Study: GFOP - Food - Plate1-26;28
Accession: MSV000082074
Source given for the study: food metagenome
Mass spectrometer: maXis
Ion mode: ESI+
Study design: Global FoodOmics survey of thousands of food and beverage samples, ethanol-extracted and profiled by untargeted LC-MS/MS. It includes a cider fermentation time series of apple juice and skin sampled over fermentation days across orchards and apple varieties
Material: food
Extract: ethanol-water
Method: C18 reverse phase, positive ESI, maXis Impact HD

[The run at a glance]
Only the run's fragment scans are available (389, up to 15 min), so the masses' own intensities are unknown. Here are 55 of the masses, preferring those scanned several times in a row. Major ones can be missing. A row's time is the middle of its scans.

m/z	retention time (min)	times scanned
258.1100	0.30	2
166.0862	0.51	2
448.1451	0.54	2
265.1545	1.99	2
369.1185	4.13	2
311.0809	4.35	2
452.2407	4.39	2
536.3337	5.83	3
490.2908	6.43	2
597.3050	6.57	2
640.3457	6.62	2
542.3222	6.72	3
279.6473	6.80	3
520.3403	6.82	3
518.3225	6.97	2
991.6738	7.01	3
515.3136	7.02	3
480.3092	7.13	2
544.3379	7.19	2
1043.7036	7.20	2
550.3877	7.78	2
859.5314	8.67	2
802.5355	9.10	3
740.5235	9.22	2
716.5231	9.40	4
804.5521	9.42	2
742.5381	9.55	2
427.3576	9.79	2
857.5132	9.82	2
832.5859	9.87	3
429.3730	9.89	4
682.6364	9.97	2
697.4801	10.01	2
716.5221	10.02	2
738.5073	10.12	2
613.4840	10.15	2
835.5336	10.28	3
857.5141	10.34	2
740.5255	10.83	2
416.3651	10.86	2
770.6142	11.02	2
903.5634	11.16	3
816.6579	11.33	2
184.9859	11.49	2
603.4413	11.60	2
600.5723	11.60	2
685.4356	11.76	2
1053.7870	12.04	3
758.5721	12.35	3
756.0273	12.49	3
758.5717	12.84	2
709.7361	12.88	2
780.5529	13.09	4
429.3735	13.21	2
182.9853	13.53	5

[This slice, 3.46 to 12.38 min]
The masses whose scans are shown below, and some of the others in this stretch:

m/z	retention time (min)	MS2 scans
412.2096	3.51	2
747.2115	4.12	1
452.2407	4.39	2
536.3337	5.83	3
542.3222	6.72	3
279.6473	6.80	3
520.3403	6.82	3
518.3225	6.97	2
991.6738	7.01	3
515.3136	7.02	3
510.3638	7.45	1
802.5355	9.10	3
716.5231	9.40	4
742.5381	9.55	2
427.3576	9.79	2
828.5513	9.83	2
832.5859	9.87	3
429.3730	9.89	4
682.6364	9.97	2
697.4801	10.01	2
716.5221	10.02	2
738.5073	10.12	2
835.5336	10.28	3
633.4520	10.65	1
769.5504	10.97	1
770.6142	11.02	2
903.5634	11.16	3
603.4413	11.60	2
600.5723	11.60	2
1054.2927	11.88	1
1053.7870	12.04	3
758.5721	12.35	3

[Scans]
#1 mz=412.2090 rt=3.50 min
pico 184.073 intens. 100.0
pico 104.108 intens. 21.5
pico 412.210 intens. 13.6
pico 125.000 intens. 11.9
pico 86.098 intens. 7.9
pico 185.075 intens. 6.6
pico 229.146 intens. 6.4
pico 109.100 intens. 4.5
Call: A weak lead: LPC 9:1;O, C17H34NO8P, [M+H]+. (p = 0.51).
Peaks:
104.108 = C5H14NO+
125.000 = C2H6O4P+
412.210 = precursor

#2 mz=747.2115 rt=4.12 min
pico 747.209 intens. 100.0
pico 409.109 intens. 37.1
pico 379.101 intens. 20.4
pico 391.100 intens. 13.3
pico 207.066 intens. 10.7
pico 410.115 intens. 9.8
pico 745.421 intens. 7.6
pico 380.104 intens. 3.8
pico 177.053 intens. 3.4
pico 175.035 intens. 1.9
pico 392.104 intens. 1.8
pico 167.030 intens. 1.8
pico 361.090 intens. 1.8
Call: [M+Na]+ of C33H40O18; a weak lead is Arillanin A, COc1cc(C=CC(=O)OC2C(O)C(CO)OC2(CO)OC2OC(COC(=O)C=Cc3cc(OC)c(O)c(OC)c3)C(O)C(O)C2O)ccc1O or something close to it. (p = 0.52). Class: Cinnamic acids and derivatives.
Peaks:
177.053 = C8H10NaO3+
207.066 = C11H11O4+
361.090 = C16H18NaO8+
379.101 = C16H20NaO9+
391.100 = C17H20NaO9+
409.109 = C17H22NaO10+
747.209 = precursor
Possible structures for C33H40O18 [M+Na]+ (probability):
Arillanin A, COc1cc(C=CC(=O)OC2C(O)C(CO)OC2(CO)OC2OC(COC(=O)C=Cc3cc(OC)c(O)c(OC)c3)C(O)C(O)C2O)ccc1O: 0.27
COc1cc(C=CC(=O)OCC2OC(OC3(CO)OC(CO)C(O)C3OC(=O)C=Cc3cc(OC)c(O)c(OC)c3)C(O)C(O)C2O)ccc1O: 0.13
COc1cc(C=CC(=O)OCC2OC(CO)(OC3OC(CO)C(O)C(OC(=O)C=Cc4cc(OC)c(O)c(OC)c4)C3O)C(O)C2O)ccc1O: 0.06
COc1cc(C=CC(=O)OC2C(O)C(CO)OC(OC3(CO)OC(COC(=O)C=Cc4cc(OC)c(O)c(OC)c4)C(O)C3O)C2O)ccc1O: 0.05
something else: 0.49

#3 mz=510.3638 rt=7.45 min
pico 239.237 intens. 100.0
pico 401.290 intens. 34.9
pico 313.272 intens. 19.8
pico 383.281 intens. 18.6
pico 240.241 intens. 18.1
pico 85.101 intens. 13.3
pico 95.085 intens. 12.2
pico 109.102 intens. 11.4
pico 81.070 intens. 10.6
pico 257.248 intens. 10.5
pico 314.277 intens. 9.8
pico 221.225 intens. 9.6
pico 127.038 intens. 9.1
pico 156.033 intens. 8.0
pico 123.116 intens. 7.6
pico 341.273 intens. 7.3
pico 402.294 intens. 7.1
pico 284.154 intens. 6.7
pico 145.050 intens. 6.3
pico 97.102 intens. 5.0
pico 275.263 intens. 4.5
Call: Small ions: 85.101 C6H13+, 81.070 C6H9+.

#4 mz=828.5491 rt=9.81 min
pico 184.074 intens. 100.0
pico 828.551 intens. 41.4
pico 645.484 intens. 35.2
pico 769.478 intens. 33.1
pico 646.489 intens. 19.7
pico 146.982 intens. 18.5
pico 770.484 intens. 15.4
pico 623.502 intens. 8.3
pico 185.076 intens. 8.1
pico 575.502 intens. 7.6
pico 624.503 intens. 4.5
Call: Ion formula probably C46H80NNaO8P+. (p = 0.89). Class: Glycerophospholipids.
Peaks:
146.982 = C2H5NaO4P+
769.478 = C43H71NaO8P+
828.551 = precursor

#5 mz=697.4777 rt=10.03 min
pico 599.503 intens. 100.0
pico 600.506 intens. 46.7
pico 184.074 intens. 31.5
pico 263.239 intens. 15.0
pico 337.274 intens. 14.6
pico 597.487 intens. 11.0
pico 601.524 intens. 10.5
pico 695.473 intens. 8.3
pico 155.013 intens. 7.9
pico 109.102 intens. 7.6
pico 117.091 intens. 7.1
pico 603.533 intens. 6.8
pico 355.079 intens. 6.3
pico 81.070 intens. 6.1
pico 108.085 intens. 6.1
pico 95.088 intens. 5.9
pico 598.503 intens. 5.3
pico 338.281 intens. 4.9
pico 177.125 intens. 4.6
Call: Neutral losses: H3PO4 to 599.503. Small ions: 117.091 C6H13O2+, 81.070 C6H9+.

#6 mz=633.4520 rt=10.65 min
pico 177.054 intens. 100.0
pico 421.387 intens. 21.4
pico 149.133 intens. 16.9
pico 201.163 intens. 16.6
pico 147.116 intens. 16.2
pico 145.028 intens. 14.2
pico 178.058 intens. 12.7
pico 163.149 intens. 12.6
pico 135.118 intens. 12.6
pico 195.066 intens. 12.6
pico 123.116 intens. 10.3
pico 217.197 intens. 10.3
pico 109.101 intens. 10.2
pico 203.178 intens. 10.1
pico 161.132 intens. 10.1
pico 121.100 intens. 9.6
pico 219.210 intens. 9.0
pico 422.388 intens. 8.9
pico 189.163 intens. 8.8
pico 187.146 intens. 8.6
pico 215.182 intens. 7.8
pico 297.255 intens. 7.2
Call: Ion C41H61O5+, likely [M+H]+ of C41H60O5; structure open. (p = 0.75).
Peaks:
109.101 = C8H13+
123.116 = C9H15+
145.028 = C9H5O2+
147.116 = C11H15+
149.133 = C11H17+
161.132 = C12H17+
163.149 = C12H19+
177.054 = C10H9O3+
189.163 = C14H21+
195.066 = C10H11O4+

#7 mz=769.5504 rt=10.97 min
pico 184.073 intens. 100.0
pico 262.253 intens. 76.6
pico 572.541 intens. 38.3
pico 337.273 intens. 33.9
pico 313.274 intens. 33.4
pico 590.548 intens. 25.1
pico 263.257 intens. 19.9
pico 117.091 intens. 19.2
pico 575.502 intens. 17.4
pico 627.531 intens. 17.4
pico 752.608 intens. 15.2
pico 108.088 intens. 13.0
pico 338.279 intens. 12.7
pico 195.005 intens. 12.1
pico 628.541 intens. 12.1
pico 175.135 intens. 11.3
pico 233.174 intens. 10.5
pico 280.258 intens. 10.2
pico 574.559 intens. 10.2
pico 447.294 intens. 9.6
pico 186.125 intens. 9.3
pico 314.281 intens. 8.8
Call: Ion formula probably C42H78N2O8P+. (p = 0.76).
Peaks:
117.091 = C6H13O2+
262.253 = C18H32N+
313.274 = C19H37O3+
337.273 = C21H37O3+
572.541 = C38H70NO2+

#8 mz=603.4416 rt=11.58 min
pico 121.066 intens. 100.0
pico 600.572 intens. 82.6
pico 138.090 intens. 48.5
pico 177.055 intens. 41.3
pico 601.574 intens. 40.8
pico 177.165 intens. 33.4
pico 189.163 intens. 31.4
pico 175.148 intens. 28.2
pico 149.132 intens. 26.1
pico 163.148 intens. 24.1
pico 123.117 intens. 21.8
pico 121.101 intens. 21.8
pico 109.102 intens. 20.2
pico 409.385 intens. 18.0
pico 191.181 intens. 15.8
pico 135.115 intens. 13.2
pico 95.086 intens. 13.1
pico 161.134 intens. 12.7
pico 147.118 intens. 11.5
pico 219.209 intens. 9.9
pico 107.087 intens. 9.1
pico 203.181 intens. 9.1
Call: Ion formula probably C40H59O4+. (p = 0.85).
Peaks:
95.086 = C7H11+
109.102 = C8H13+
121.066 = C8H9O+
121.101 = C9H13+
123.117 = C9H15+
147.118 = C11H15+
149.132 = C11H17+
163.148 = C12H19+
175.148 = C13H19+
177.055 = C10H9O3+
189.163 = C14H21+

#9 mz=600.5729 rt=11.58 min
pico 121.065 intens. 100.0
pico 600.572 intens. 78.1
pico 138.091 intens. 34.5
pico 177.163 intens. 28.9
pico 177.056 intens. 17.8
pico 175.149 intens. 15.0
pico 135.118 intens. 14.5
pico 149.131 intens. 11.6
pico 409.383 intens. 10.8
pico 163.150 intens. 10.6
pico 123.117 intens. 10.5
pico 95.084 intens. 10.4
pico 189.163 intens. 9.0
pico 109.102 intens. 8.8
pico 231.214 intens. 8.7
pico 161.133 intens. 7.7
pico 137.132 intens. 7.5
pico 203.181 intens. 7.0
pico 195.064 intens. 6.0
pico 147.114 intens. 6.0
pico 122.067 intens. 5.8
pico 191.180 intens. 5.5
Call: [M+H]+ of C40H73NO2; probably N-[2-(4-hydroxyphenyl)ethyl]dotriacontanamide, CCCCCCCCCCCCCCCCCCCCCCCCCCCCCCCC(=O)NCCc1ccc(O)cc1 or a near isomer. (p = 0.70). Class: Phenols.
Peaks:
109.102 = C8H13+
121.065 = C8H9O+
123.117 = C9H15+
135.118 = C10H15+
137.132 = C10H17+
138.091 = C8H12NO+
161.133 = C12H17+
175.149 = C13H19+
177.163 = C13H21+
189.163 = C14H21+
191.180 = C14H23+
600.572 = precursor

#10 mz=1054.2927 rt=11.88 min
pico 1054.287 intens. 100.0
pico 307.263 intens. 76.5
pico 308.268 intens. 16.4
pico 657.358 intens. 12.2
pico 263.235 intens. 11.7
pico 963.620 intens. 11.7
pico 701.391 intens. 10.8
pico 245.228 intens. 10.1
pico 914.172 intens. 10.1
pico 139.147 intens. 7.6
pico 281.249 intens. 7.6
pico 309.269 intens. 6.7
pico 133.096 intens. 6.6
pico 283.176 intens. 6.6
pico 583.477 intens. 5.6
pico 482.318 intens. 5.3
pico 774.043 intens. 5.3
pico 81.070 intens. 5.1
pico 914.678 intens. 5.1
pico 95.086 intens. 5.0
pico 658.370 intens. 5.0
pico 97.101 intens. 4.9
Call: Small ions: 97.101 C7H13+, 95.086 C7H11+, 81.070 C6H9+.

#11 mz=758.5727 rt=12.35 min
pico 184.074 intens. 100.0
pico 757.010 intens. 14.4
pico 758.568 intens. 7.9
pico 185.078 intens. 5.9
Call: A weak lead: PC 34:2, C42H80NO8P, [M+H]+. (p = 0.70)

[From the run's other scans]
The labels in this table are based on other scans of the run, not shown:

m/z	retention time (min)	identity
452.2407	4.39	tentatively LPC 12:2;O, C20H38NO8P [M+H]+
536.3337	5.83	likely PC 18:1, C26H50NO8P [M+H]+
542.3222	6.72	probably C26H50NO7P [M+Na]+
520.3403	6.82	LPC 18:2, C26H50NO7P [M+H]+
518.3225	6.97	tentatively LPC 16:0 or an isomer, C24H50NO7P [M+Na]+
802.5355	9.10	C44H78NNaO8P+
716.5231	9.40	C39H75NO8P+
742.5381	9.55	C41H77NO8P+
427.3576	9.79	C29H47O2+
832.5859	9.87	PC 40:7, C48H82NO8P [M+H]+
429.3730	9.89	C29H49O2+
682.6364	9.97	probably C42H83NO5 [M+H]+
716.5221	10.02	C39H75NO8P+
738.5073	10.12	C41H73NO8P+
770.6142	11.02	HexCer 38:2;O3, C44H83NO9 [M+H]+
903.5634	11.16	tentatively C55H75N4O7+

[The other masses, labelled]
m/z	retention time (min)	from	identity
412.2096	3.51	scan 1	tentatively LPC 9:1;O, C17H34NO8P [M+H]+
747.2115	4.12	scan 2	tentatively Arillanin A or an isomer, C33H40O18 [M+Na]+
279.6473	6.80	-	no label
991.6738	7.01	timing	probably [2M+H]+ of the molecule that gives 518.3225 (tentatively LPC 16:0 or an isomer)
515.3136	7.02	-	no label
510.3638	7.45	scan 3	no label
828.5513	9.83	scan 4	tentatively C46H80NNaO8P+
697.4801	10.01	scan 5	no label
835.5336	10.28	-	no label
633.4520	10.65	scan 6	probably C41H60O5 [M+H]+
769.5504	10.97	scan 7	tentatively C42H78N2O8P+
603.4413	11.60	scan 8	tentatively C40H59O4+
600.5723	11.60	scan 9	likely N-[2-(4-hydroxyphenyl)ethyl]dotriacontanamide or an isomer, C40H73NO2 [M+H]+
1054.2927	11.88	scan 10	no label
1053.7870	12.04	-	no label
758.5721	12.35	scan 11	tentatively PC 34:2, C42H80NO8P [M+H]+

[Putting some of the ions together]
- At 6.97 min, 2 masses probably come from one molecule, tentatively LPC 16:0 or an isomer (C24H50NO7P): 518.3225 [M+Na]+ and 991.6738 [2M+H]+.